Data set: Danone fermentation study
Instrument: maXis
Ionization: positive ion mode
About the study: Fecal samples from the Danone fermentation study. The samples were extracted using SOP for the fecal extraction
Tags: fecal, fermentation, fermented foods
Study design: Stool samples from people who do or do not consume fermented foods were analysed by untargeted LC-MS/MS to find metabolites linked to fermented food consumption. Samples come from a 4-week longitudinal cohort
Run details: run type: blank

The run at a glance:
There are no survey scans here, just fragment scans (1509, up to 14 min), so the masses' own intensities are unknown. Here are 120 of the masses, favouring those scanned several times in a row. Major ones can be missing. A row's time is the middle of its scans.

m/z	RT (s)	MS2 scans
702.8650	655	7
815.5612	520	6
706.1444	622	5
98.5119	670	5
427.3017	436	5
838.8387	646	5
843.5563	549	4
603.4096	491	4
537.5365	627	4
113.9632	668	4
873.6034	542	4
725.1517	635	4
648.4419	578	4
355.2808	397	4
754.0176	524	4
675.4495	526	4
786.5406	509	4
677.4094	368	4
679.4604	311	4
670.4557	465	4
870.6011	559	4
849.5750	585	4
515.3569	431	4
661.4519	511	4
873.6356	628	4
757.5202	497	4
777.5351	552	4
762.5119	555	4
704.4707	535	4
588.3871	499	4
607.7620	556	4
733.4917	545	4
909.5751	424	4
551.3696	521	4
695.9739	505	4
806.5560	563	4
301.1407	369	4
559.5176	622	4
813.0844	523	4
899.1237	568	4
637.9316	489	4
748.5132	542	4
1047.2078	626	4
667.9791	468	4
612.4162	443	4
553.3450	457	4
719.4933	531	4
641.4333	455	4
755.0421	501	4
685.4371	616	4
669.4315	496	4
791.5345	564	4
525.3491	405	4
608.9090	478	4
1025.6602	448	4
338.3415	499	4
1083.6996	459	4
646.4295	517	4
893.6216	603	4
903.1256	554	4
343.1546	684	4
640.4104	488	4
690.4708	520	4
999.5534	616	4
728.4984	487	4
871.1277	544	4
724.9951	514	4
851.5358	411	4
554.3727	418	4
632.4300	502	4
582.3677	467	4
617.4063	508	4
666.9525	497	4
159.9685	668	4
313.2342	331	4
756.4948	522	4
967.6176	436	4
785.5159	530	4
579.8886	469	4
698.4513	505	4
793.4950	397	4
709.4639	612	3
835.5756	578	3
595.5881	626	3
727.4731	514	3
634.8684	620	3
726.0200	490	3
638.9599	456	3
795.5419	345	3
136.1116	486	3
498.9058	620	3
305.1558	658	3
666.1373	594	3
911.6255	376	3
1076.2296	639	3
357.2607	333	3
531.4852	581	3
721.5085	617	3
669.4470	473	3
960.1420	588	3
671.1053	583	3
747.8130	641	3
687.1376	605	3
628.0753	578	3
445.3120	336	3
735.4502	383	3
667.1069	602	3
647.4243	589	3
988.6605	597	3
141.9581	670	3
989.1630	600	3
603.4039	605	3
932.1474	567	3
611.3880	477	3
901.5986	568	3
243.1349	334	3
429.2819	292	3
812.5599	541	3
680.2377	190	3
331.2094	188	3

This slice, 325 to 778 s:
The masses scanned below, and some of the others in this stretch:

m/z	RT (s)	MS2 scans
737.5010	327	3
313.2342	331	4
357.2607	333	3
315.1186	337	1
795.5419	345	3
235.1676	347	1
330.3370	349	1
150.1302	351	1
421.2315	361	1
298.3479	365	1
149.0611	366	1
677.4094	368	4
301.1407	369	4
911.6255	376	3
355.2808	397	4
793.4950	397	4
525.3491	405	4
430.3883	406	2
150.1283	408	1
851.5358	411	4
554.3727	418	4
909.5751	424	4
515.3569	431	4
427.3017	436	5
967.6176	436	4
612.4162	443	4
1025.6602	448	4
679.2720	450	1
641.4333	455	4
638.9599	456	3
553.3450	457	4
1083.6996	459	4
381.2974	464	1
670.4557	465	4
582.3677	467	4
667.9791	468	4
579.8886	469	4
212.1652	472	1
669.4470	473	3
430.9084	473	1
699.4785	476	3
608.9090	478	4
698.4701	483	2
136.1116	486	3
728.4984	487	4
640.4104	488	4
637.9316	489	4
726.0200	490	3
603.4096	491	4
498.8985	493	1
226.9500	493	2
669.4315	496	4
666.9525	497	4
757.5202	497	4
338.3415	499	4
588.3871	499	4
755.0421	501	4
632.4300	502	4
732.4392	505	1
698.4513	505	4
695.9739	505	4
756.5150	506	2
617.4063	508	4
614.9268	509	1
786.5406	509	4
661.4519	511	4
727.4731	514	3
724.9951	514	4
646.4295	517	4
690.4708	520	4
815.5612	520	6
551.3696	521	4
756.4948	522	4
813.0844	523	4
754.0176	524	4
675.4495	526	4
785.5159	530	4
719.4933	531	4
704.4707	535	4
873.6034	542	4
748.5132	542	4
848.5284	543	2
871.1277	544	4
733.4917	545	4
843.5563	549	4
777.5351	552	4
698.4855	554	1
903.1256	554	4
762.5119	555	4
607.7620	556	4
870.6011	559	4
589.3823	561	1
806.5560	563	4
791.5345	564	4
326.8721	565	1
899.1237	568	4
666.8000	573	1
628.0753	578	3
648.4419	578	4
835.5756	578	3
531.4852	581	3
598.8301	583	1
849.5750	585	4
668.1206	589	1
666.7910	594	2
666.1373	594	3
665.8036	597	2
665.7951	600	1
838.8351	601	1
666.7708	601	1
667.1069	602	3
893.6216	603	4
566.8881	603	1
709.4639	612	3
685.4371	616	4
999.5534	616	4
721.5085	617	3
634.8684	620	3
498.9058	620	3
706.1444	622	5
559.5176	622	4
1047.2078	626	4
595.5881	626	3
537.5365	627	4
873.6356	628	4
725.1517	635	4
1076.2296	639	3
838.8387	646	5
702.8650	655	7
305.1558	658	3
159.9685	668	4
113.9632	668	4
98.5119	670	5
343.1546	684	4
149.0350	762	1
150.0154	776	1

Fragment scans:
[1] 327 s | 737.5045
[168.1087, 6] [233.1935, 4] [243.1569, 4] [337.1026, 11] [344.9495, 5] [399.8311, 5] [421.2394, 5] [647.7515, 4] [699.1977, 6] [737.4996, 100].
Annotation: Tentative composition C36H74NaO13+. Another ion of the same compound would help confirm this.

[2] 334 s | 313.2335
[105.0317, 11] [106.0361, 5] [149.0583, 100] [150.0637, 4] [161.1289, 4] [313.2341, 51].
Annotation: Tentative composition C16H34NaO4+. Another ion of the same compound would help confirm this.

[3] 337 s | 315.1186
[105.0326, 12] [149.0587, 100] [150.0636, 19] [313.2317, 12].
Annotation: Formula candidates: C13H19N2O7+, score 0.16. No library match.

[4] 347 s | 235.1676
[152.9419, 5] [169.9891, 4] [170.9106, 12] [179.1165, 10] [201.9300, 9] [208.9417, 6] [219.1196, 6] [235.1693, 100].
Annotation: Tentative composition C15H23O2+. This scan alone may not settle the call.

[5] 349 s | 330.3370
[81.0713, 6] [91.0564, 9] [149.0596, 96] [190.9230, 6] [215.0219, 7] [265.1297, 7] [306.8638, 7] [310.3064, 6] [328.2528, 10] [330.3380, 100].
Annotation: The ion is C20H44NO2+. This scan alone may not settle the call.

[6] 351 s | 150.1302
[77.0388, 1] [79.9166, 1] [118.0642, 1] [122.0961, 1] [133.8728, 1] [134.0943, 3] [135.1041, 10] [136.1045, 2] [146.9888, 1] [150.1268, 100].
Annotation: No formula scored well. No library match.

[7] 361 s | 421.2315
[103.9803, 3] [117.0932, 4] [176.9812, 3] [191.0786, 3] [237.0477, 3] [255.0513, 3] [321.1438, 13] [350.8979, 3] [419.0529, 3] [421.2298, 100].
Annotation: [M+Na]+ of C18H39O7P; best candidate, uncertain: Tri(butoxyethyl)phosphate, CCCCOCCOP(=O)(OCCOCCCC)OCCOCCCC.

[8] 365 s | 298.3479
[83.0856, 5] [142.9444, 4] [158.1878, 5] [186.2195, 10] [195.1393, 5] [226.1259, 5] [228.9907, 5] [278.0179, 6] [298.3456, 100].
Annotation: Tentative composition C20H44N+. This scan alone may not settle the call.

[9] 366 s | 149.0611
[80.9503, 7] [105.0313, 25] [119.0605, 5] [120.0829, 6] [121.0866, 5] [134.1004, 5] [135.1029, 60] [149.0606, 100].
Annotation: No formula scored well. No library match.

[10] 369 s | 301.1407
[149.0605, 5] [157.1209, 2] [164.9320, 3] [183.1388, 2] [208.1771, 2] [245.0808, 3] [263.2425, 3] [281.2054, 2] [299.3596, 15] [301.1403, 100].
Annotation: Tentative composition C16H22NaO4+.

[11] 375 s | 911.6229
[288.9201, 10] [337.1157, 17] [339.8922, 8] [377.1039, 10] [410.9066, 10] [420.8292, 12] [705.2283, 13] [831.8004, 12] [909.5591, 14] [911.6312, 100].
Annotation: Tentative composition C45H92NaO16+. Another ion of the same compound would help confirm this.

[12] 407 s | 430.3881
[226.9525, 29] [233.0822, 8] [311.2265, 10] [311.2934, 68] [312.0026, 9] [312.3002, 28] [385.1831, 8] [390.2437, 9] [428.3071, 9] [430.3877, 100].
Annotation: Tentative composition C25H52NO4+.

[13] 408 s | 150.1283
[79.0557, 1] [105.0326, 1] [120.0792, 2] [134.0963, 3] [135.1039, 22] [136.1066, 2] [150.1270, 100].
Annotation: Tentative composition C10H16N+.
Peak formulas, by exact mass: m/z 134.0963 C9H12N+ | m/z 135.1039 C9H13N+• | m/z 150.1270 C10H16N+ (precursor)

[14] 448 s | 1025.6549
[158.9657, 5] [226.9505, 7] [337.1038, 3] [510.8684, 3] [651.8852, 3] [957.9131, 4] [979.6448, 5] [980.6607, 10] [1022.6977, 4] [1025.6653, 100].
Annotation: Neutral losses: CH2O2 to 979.6448. No formula scored well. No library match.

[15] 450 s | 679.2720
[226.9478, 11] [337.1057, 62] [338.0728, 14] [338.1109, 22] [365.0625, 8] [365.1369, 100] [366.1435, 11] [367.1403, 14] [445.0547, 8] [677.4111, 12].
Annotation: Tentative composition C35H44NaO12+.
Peak formulas, by exact mass: m/z 365.0625 C18H14NaO7+ | m/z 366.1435 C20H23NaO5+•

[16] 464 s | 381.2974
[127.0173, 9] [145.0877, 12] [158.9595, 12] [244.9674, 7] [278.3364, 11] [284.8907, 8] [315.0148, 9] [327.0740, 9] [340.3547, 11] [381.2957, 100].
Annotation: Tentative composition C21H42NaO4+. Another ion of the same compound would help confirm this.

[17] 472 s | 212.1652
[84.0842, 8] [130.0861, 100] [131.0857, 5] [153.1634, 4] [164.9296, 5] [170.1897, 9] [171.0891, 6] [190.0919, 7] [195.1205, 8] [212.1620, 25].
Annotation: C12H22NO2+; most likely C12H21NO2 as [M+H]+. No structure assigned. This scan alone may not settle the call.
Peak formulas, by exact mass: m/z 130.0861 C6H12NO2+ | m/z 131.0857 C10H11+ | m/z 153.1634 C11H21+ | m/z 212.1620 C12H22NO2+ (precursor)

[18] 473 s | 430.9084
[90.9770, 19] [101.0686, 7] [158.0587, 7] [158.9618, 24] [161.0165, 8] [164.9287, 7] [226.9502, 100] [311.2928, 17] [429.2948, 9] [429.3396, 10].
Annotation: Reads as inorganic or metal-containing ion.

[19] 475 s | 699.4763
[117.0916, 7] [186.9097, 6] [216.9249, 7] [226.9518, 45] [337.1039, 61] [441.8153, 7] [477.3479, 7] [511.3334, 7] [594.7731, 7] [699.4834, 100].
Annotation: Tentative composition C40H68NaO8+. Another ion of the same compound would help confirm this.

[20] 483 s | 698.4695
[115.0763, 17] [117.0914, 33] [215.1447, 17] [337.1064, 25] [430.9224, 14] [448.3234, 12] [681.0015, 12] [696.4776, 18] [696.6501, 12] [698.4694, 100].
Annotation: Small ions: 117.0914 C6H13O2+. No formula scored well. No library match.

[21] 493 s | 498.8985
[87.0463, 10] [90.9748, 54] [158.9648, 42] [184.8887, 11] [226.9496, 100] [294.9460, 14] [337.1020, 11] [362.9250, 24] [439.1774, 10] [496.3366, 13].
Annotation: Reads as salt cluster ion.

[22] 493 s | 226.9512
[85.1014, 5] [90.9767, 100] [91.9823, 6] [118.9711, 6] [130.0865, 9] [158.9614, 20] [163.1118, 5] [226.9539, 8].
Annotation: Reads as salt cluster ion.

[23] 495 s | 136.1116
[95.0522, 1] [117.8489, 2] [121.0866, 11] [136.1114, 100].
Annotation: The ion is C9H14N+.

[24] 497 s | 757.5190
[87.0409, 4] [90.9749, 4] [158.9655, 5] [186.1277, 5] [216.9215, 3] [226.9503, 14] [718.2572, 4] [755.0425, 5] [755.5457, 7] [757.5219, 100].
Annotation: No formula scored well. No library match.

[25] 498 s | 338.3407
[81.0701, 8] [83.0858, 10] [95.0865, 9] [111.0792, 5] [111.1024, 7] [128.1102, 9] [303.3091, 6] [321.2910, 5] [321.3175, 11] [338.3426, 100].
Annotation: Tentative composition C22H44NO+.

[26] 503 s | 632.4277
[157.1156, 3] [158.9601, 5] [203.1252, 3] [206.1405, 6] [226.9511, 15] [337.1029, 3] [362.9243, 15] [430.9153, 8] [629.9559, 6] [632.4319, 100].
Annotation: Tentative composition C33H63NO8P+. This scan alone may not settle the call.

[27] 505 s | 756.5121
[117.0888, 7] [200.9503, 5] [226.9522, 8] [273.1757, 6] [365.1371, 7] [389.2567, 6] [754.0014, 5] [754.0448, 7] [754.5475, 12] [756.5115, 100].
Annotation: Tentative composition C41H75NO9P+. This scan alone may not settle the call.

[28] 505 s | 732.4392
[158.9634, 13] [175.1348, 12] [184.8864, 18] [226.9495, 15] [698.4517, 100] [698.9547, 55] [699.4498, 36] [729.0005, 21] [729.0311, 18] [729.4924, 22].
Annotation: Neutral losses: H2S to 698.4517. No formula scored well. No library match.

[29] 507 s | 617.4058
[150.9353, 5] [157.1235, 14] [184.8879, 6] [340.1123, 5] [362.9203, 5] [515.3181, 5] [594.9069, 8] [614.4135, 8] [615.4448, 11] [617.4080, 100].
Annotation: Tentative composition C36H57O8+. This scan alone may not settle the call.

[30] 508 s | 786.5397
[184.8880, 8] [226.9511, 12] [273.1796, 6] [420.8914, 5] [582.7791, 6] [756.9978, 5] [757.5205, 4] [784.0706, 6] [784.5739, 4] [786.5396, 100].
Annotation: Tentative composition C46H77NO7P+. This scan alone may not settle the call.

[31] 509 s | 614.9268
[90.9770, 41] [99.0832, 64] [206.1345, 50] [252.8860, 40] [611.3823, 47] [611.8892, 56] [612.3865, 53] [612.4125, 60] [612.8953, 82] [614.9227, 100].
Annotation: Reads as inorganic or metal-containing ion.

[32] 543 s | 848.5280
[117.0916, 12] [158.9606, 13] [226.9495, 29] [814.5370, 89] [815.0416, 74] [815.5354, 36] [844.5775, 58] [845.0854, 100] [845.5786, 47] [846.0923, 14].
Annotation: Neutral losses: H2S to 814.5370. Small ions: 117.0916 C6H13O2+. No formula scored well. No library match.

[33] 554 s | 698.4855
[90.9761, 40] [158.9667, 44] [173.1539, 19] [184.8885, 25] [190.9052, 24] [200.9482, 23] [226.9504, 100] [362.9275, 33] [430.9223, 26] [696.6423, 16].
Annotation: Small ions: 173.1539 C10H21O2+. No formula scored well. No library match.

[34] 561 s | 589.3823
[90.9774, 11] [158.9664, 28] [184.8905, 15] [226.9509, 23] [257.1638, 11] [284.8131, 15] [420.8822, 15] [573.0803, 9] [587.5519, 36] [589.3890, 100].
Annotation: No formula scored well. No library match.

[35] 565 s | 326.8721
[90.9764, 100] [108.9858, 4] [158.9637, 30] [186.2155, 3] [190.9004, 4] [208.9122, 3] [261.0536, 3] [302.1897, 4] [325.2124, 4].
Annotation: Reads as inorganic or metal-containing ion.

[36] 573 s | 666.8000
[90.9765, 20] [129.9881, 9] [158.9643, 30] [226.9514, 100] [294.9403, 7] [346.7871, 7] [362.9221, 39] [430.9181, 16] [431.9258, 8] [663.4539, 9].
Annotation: Reads as inorganic or metal-containing ion.

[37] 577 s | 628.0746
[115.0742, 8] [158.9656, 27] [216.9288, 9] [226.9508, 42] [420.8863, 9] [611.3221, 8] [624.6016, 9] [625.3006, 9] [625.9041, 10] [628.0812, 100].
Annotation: Reads as inorganic or metal-containing ion.

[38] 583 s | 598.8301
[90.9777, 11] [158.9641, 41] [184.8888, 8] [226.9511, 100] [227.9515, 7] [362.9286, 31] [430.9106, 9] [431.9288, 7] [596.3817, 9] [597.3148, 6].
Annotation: Reads as inorganic or metal-containing ion.

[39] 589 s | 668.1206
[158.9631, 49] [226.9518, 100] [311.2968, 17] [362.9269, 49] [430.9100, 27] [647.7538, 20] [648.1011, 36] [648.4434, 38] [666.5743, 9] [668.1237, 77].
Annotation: Reads as inorganic or metal-containing ion.

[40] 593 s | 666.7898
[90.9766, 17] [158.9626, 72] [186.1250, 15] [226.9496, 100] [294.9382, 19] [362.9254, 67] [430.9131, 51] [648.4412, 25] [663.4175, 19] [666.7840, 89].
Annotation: Reads as inorganic or metal-containing ion. This scan alone may not settle the call.

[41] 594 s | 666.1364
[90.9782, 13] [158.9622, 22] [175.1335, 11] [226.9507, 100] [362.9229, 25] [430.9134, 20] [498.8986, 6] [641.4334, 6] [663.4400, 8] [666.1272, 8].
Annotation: Reads as inorganic or metal-containing ion.

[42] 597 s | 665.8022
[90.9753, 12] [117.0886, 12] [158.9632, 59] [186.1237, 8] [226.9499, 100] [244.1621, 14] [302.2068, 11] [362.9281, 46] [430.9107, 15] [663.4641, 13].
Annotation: Reads as inorganic or metal-containing ion.

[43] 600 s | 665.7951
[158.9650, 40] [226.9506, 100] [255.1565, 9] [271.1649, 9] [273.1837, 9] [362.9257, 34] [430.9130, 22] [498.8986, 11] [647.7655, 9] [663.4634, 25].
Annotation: Reads as inorganic or metal-containing ion.

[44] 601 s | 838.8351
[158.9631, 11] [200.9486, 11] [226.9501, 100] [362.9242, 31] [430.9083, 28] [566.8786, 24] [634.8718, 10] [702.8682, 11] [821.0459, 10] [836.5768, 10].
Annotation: Reads as salt cluster ion. This scan alone may not settle the call.

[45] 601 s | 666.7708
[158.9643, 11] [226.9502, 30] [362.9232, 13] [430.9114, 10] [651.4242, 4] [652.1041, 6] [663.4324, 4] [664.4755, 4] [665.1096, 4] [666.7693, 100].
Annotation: Reads as inorganic or metal-containing ion.

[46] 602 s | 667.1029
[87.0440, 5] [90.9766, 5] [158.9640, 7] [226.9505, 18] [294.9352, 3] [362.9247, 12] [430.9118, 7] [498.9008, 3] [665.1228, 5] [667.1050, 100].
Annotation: Reads as inorganic or metal-containing ion.

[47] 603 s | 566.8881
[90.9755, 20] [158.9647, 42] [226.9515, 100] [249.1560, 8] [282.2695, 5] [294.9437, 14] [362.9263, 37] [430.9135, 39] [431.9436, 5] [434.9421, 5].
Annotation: Reads as salt cluster ion.

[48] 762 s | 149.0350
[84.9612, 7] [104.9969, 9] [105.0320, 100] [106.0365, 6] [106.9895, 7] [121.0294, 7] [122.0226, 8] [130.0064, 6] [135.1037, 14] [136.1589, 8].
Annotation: Tentative composition C7H5N2O2+. This spectrum alone may not be enough to confirm it.

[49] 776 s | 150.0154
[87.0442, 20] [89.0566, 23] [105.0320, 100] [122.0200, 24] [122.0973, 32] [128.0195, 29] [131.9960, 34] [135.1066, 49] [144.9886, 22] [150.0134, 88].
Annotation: Neutral losses: CO to 122.0200. No formula scored well. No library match.

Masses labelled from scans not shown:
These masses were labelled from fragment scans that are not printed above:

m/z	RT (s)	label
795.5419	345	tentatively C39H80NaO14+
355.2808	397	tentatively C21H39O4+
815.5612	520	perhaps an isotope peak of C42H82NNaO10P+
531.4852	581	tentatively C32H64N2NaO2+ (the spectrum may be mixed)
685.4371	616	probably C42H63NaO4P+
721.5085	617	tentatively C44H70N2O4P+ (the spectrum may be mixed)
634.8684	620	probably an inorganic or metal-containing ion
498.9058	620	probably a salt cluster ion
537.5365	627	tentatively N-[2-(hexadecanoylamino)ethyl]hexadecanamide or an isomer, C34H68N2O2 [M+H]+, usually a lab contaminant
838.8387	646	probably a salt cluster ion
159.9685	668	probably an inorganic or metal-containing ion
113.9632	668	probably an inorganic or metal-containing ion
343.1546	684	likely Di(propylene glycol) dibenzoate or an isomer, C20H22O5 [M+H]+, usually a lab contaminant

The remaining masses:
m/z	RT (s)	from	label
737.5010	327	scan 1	tentatively C36H74NaO13+
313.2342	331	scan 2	tentatively C16H34NaO4+
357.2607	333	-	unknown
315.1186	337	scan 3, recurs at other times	unknown (perhaps background, or a peak's tail)
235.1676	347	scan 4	tentatively C15H23O2+
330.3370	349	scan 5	probably C20H44NO2+
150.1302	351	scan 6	unknown
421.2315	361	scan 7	tentatively Tri(butoxyethyl)phosphate, C18H39O7P [M+Na]+, usually a lab contaminant
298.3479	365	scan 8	tentatively C20H44N+
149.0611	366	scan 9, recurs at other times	unknown (perhaps background, or a peak's tail)
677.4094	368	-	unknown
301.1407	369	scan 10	tentatively C16H22NaO4+
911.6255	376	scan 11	tentatively C45H92NaO16+
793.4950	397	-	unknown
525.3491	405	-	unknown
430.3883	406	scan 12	tentatively C25H52NO4+
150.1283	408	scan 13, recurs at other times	tentatively C10H16N+ (perhaps background, or a peak's tail)
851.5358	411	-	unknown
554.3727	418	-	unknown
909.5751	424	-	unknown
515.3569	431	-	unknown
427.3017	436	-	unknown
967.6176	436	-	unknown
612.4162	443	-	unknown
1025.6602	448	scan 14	unknown
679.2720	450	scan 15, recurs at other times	tentatively C35H44NaO12+ (perhaps background, or a peak's tail)
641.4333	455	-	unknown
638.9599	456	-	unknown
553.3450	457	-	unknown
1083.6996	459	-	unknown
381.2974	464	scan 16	tentatively C21H42NaO4+
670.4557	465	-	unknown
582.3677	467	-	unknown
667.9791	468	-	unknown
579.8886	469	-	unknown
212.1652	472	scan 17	probably C12H21NO2 [M+H]+
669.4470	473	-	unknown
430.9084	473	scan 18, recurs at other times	probably an inorganic or metal-containing ion (perhaps background, or a peak's tail)
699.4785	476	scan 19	tentatively C40H68NaO8+
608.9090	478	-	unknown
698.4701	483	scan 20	unknown
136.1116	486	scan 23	probably C9H14N+
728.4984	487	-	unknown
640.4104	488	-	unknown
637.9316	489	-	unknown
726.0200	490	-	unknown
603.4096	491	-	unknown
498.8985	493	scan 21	probably a salt cluster ion
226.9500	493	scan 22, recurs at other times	probably a salt cluster ion (perhaps background, or a peak's tail)
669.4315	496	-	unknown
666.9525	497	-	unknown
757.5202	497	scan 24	unknown
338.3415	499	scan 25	tentatively C22H44NO+
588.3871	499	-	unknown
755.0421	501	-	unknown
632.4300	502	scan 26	tentatively C33H63NO8P+
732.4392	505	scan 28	unknown
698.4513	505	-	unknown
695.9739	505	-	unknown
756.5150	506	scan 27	tentatively C41H75NO9P+
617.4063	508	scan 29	tentatively C36H57O8+
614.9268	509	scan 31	probably an inorganic or metal-containing ion
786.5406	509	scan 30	tentatively C46H77NO7P+
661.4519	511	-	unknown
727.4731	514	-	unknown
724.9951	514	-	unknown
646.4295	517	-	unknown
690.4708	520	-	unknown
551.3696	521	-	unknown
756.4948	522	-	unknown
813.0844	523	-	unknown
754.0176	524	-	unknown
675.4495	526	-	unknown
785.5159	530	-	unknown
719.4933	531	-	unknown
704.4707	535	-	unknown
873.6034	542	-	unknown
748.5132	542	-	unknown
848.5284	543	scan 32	unknown
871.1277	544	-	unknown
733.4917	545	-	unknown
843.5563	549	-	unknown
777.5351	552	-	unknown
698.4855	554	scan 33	unknown
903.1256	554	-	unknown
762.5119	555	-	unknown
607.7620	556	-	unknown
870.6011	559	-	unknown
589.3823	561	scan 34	unknown
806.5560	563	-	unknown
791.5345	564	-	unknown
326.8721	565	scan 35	probably an inorganic or metal-containing ion
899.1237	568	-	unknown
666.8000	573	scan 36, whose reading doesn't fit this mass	unknown
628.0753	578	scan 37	probably an inorganic or metal-containing ion
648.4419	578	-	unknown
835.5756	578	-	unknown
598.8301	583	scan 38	probably an inorganic or metal-containing ion
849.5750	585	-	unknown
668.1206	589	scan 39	probably an inorganic or metal-containing ion
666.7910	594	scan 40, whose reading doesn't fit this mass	unknown
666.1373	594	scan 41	probably an inorganic or metal-containing ion
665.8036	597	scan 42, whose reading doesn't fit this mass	unknown
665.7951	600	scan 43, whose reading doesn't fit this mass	unknown
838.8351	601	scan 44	probably a salt cluster ion
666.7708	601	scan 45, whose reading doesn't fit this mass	unknown
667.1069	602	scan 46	probably an inorganic or metal-containing ion
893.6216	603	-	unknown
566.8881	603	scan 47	probably a salt cluster ion
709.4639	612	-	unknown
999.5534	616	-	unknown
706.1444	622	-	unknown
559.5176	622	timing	probably [M+Na]+ of the molecule that gives 537.5365 (tentatively N-[2-(hexadecanoylamino)ethyl]hexadecanamide or an isomer), usually a lab contaminant
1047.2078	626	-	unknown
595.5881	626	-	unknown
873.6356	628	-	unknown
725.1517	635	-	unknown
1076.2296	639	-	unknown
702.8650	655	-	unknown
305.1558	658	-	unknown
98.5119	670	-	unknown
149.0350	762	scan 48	tentatively C7H5N2O2+
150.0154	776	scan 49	unknown

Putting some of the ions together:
- At 627 s, 2 masses probably come from one molecule, tentatively N-[2-(hexadecanoylamino)ethyl]hexadecanamide or an isomer (C34H68N2O2), usually a lab contaminant: 537.5365 [M+H]+ and 559.5176 [M+Na]+.